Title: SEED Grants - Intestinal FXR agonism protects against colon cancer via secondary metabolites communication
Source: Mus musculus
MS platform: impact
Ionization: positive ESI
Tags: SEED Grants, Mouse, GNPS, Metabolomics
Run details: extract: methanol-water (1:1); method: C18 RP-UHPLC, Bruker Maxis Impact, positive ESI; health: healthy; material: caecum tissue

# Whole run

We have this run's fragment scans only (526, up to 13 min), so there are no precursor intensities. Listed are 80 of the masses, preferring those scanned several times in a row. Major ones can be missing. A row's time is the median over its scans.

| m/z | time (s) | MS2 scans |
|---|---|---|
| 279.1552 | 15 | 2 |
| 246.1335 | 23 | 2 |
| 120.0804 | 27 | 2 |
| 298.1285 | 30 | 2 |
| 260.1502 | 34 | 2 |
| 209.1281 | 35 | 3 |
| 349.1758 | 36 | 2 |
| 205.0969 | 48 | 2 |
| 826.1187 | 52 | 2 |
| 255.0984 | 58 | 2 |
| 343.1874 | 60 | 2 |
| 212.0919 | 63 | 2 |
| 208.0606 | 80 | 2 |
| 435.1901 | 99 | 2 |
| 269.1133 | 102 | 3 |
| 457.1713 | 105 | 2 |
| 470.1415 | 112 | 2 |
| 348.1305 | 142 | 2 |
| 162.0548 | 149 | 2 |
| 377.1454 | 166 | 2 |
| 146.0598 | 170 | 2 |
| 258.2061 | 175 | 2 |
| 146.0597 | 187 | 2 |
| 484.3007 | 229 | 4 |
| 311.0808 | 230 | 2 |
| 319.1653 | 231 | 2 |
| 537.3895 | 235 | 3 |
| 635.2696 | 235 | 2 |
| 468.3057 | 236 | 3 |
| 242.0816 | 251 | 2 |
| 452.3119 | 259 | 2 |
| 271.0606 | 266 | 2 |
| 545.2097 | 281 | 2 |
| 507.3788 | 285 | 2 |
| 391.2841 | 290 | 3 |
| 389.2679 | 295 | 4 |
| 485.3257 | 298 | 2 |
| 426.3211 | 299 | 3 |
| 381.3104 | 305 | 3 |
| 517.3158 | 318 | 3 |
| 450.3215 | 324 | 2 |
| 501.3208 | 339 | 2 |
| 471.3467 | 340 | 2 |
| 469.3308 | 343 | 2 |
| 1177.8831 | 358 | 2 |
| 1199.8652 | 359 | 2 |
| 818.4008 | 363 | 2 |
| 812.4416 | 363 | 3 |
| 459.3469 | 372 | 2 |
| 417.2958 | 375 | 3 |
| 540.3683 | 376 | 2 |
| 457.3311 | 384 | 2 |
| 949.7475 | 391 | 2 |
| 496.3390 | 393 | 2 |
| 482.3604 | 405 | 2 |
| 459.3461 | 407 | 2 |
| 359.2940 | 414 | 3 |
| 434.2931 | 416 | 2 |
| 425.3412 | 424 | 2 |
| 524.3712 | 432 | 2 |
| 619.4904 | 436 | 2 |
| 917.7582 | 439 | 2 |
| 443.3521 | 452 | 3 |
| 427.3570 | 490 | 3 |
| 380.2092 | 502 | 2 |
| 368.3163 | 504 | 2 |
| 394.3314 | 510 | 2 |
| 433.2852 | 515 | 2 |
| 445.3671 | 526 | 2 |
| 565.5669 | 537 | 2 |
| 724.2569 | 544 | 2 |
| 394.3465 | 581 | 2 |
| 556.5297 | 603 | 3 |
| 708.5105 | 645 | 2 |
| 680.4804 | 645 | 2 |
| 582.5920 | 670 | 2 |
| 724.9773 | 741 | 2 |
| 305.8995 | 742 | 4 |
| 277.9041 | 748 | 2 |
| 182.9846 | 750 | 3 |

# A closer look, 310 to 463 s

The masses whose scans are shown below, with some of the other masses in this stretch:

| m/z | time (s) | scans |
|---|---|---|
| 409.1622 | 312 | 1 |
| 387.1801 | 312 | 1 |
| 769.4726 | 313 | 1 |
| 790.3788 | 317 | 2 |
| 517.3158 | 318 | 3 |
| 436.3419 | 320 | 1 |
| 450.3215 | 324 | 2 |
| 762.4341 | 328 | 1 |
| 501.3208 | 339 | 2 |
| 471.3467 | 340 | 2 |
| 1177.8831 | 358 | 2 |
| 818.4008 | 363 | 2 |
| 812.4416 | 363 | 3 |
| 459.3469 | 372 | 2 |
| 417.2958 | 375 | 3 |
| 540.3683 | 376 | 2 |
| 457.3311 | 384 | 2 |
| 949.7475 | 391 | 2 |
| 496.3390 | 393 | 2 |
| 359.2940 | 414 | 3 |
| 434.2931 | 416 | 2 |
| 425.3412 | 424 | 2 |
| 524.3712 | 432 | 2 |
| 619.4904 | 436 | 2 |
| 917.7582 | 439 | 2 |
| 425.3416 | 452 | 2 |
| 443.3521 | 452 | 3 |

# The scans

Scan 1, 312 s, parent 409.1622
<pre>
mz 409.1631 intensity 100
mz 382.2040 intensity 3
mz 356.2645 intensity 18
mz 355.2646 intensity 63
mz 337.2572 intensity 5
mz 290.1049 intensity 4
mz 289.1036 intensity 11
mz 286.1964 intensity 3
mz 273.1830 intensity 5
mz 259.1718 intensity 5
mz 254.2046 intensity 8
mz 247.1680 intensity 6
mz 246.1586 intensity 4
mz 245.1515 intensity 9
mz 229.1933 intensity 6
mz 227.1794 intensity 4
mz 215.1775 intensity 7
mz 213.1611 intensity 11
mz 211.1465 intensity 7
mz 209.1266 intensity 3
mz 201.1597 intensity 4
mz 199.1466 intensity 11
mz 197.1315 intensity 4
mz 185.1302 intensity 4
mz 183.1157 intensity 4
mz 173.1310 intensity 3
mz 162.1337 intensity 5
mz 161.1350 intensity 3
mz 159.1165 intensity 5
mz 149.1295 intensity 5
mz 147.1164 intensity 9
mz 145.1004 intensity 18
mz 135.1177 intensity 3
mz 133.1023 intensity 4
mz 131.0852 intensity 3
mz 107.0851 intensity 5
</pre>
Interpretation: Best ion formula, uncertain: C22H26NaO6+. A better scan would help confirm this.

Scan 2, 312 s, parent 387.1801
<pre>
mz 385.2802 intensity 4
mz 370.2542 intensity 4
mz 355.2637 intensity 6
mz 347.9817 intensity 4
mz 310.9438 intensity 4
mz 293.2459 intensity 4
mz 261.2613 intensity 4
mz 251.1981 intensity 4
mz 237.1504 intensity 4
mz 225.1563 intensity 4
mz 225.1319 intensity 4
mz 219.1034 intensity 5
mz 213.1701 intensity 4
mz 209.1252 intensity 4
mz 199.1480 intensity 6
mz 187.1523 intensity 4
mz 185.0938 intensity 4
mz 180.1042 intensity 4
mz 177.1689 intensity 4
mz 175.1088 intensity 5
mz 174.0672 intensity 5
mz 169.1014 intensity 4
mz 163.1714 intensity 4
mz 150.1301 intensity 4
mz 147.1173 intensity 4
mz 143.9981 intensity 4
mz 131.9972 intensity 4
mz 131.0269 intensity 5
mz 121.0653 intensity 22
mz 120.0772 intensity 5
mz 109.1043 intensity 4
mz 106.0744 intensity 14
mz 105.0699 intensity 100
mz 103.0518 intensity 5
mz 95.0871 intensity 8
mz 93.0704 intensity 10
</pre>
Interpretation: Likely Cc1ccc(C2OC3COC(c4ccc(C)cc4)OC3C(C(O)CO)O2)cc1 (C22H26O6, [M+H]+). (p = 0.70).
Peak formulas, by exact mass: m/z 93.0704 C7H9+; m/z 105.0699 C8H9+; m/z 121.0653 C8H9O+; m/z 199.1480 C15H19+
Candidates for C22H26O6 [M+H]+, with the chance of each: Cc1ccc(C2OC3COC(c4ccc(C)cc4)OC3C(C(O)CO)O2)cc1, p=70%; none of these, p=30%

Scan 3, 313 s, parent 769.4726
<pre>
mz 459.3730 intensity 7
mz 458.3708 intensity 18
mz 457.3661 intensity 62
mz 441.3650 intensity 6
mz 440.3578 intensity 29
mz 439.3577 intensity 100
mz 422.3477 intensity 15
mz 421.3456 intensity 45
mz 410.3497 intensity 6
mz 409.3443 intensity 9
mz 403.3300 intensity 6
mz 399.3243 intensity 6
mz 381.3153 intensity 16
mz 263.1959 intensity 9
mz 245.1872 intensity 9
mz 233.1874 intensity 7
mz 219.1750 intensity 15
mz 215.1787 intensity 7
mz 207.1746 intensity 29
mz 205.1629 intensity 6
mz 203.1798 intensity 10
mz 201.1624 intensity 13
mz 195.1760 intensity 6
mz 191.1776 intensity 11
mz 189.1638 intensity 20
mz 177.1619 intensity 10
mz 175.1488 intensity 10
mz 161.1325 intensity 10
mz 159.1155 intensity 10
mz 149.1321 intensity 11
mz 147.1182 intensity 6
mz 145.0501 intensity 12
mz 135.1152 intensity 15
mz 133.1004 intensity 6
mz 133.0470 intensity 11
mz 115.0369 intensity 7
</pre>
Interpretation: C41H69O13+; most likely C41H68O13 as [M+H]+. No structure assigned. (p = 0.88). Class: Prenol lipids.
Peak formulas, by exact mass: m/z 133.1004 C10H13+; m/z 145.0501 C6H9O4+; m/z 149.1321 C11H17+; m/z 159.1155 C12H15+; m/z 161.1325 C12H17+; m/z 189.1638 C14H21+; m/z 201.1624 C15H21+; m/z 203.1798 C15H23+; m/z 207.1746 C14H23O+; m/z 215.1787 C16H23+; m/z 381.3153 C27H41O+; m/z 399.3243 C27H43O2+; m/z 409.3443 C29H45O+; m/z 421.3456 C30H45O+; m/z 439.3577 C30H47O2+; m/z 457.3661 C30H49O3+

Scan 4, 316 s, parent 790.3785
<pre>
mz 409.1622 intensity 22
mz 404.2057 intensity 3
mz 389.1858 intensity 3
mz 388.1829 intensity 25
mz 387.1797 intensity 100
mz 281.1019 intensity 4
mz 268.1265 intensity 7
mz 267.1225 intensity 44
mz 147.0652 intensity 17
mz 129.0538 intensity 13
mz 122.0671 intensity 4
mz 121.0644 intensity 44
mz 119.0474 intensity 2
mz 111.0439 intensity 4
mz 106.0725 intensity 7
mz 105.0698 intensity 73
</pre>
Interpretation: Elutes with scan 2, and the two masses fit one molecule, C22H26O6, as [M+H]+ there and [2M+NH4]+ here. The ion is then C44H56NO12+.
Peak formulas, by exact mass: m/z 105.0698 C8H9+; m/z 111.0439 C6H7O2+; m/z 121.0644 C8H9O+; m/z 129.0538 C6H9O3+; m/z 147.0652 C6H11O4+; m/z 267.1225 C14H19O5+; m/z 281.1019 C14H17O6+; m/z 387.1797 C22H27O6+; m/z 409.1622 C24H25O6+

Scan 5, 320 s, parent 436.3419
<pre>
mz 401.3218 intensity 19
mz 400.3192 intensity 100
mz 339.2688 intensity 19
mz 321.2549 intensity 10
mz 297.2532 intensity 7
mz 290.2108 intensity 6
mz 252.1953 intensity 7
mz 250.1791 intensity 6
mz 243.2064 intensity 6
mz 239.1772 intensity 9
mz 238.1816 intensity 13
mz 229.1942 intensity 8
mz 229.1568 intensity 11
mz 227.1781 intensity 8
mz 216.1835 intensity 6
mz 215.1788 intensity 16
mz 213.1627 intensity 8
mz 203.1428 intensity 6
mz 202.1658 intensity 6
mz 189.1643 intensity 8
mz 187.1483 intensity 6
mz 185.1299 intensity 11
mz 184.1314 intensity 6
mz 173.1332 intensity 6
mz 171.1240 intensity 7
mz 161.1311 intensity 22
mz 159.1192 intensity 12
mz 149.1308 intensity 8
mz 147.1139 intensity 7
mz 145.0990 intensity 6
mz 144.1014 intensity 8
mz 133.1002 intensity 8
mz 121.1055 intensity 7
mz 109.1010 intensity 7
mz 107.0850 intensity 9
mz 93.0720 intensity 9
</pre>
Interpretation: Best ion formula, uncertain: C26H46NO4+. A better scan would help confirm this. (p = 0.71).
Peak formulas, by exact mass: m/z 107.0850 C8H11+; m/z 109.1010 C8H13+; m/z 133.1002 C10H13+; m/z 144.1014 C7H14NO2+; m/z 161.1311 C12H17+; m/z 187.1483 C14H19+; m/z 203.1428 C14H19O+; m/z 213.1627 C16H21+; m/z 215.1788 C16H23+; m/z 227.1781 C17H23+; m/z 229.1942 C17H25+; m/z 250.1791 C15H24NO2+; m/z 252.1953 C15H26NO2+; m/z 290.2108 C18H28NO2+; m/z 400.3192 C26H42NO2+

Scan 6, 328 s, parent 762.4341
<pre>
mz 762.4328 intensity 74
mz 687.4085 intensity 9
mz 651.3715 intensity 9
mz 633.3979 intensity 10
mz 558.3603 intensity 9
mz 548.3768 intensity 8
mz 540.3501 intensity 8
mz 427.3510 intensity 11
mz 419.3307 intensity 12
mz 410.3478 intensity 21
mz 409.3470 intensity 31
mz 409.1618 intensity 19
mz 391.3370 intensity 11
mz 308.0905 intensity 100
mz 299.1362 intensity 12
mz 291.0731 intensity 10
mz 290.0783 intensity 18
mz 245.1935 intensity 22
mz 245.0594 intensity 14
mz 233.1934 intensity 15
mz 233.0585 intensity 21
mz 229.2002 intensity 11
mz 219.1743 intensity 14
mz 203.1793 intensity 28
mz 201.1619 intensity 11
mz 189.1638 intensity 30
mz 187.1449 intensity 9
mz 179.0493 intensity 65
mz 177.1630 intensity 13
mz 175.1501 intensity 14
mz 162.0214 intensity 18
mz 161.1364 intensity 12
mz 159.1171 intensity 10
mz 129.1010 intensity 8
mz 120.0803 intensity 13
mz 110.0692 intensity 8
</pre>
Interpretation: Fragments with one fitting formula: 120.0803 C8H10N+. Formula: undetermined. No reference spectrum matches.

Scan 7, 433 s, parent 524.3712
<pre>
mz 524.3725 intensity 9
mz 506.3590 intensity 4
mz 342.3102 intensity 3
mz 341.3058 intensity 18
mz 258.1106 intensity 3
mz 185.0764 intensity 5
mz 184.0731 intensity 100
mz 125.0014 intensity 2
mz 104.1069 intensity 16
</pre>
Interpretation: Lipid: LPC 18:0 (C26H54NO7P, [M+H]+).
Peak formulas, by exact mass: m/z 104.1069 C5H14NO+; m/z 184.0731 C5H15NO4P+; m/z 341.3058 C24H39N+•; m/z 524.3725 C26H55NO7P+ precursor

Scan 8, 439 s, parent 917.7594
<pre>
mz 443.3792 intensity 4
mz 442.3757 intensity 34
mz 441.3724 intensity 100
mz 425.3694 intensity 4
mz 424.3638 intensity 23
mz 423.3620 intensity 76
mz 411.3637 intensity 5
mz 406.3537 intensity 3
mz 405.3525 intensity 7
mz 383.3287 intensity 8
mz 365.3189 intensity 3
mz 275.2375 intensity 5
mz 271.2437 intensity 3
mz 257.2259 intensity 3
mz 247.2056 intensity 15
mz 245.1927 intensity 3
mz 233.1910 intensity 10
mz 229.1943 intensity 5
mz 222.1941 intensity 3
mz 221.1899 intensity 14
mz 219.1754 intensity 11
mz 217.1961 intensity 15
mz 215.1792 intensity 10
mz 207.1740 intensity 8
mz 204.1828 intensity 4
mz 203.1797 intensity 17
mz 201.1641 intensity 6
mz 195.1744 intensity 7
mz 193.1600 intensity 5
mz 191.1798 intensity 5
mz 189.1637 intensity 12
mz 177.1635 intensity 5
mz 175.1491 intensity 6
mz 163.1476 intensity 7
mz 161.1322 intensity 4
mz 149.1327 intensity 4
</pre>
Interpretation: Ion formula C60H101O6+; adduct and structure open. (p = 0.97). Class: Prenol lipids.
Peak formulas, by exact mass: m/z 149.1327 C11H17+; m/z 161.1322 C12H17+; m/z 163.1476 C12H19+; m/z 177.1635 C13H21+; m/z 189.1637 C14H21+; m/z 191.1798 C14H23+; m/z 195.1744 C13H23O+; m/z 201.1641 C15H21+; m/z 203.1797 C15H23+; m/z 207.1740 C14H23O+; m/z 215.1792 C16H23+; m/z 221.1899 C15H25O+; m/z 229.1943 C17H25+; m/z 247.2056 C17H27O+; m/z 383.3287 C27H43O+; m/z 423.3620 C30H47O+; m/z 441.3724 C30H49O2+

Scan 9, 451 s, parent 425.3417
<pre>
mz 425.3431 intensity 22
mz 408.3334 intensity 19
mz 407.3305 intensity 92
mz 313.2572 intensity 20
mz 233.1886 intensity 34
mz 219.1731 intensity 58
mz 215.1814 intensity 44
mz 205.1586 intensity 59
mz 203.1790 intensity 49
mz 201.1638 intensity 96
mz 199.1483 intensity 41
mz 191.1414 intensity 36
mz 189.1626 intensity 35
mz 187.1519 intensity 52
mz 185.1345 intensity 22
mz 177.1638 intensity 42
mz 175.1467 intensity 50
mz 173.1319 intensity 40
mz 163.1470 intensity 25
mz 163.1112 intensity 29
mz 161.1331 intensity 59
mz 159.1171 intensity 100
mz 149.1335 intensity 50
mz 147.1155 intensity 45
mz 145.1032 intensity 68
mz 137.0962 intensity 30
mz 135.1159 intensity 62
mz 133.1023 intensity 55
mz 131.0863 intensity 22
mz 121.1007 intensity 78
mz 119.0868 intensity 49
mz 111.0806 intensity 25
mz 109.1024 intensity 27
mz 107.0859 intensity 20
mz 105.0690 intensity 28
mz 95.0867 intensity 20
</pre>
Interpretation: Ion formula C29H45O2+; adduct and structure open. (p = 1.00).
Peak formulas, by exact mass: m/z 105.0690 C8H9+; m/z 107.0859 C8H11+; m/z 111.0806 C7H11O+; m/z 121.1007 C9H13+; m/z 135.1159 C10H15+; m/z 137.0962 C9H13O+; m/z 147.1155 C11H15+; m/z 159.1171 C12H15+; m/z 163.1112 C11H15O+; m/z 163.1470 C12H19+; m/z 173.1319 C13H17+; m/z 175.1467 C13H19+; m/z 177.1638 C13H21+; m/z 189.1626 C14H21+; m/z 199.1483 C15H19+; m/z 201.1638 C15H21+; m/z 203.1790 C15H23+; m/z 205.1586 C14H21O+; m/z 219.1731 C15H23O+; m/z 233.1886 C16H25O+; m/z 407.3305 C29H43O+; m/z 425.3431 C29H45O2+ precursor

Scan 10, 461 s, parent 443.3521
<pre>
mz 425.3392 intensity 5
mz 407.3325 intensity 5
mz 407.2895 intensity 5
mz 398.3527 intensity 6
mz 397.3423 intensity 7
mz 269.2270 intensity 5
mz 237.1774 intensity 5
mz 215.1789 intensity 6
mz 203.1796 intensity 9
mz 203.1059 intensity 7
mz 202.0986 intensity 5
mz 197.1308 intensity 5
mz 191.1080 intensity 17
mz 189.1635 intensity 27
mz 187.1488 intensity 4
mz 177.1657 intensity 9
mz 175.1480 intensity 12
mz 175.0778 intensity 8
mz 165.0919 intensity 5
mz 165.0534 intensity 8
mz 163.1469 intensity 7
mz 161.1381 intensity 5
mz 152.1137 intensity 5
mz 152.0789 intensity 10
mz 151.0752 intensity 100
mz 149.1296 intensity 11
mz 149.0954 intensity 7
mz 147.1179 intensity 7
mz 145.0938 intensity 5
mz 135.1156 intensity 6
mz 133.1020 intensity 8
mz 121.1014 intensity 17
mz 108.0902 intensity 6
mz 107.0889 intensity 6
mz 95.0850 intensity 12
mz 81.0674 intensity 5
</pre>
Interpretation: Ion formula C29H47O3+; adduct and structure open. (p = 0.98).
Peak formulas, by exact mass: m/z 95.0850 C7H11+; m/z 121.1014 C9H13+; m/z 135.1156 C10H15+; m/z 149.0954 C10H13O+; m/z 151.0752 C9H11O2+; m/z 163.1469 C12H19+; m/z 165.0534 C9H9O3+; m/z 175.1480 C13H19+; m/z 189.1635 C14H21+; m/z 203.1059 C13H15O2+; m/z 203.1796 C15H23+; m/z 215.1789 C16H23+; m/z 425.3392 C29H45O2+

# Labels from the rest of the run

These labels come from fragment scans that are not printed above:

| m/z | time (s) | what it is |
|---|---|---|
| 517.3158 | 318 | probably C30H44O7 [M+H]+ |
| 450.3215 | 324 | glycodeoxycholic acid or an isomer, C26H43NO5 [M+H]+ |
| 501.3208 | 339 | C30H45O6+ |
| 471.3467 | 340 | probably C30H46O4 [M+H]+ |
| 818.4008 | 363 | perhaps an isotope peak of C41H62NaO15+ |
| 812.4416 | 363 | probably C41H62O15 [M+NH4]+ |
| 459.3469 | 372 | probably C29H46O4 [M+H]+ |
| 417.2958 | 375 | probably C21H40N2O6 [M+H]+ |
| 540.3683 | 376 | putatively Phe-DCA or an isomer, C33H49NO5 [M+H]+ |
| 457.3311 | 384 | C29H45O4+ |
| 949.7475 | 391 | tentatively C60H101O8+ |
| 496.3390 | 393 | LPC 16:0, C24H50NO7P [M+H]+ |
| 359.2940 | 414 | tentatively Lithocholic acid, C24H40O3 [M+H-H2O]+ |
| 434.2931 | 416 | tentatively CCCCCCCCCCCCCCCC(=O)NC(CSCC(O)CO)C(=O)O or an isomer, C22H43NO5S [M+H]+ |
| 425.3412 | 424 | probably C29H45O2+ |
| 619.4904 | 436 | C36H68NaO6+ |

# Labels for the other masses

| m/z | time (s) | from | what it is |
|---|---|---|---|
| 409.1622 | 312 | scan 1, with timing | probably [M+Na]+ of the molecule that gives 387.1801 (C22H26O6) |
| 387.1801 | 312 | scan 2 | likely Cc1ccc(C2OC3COC(c4ccc(C)cc4)OC3C(C(O)CO)O2)cc1, C22H26O6 [M+H]+ |
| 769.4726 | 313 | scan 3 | probably C41H68O13 [M+H]+ |
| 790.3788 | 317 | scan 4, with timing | probably [2M+NH4]+ of the molecule that gives 387.1801 (C22H26O6) |
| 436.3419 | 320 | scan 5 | tentatively C26H46NO4+ |
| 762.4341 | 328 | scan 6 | unknown |
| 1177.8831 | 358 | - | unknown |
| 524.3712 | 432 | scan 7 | LPC 18:0, C26H54NO7P [M+H]+ |
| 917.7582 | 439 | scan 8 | C60H101O6+ |
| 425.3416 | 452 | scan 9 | C29H45O2+ |
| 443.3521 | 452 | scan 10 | C29H47O3+ |

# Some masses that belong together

- At 312 s, 3 masses probably come from one molecule, likely Cc1ccc(C2OC3COC(c4ccc(C)cc4)OC3C(C(O)CO)O2)cc1 (C22H26O6): 387.1801 [M+H]+, 409.1622 [M+Na]+ and 790.3788 [2M+NH4]+.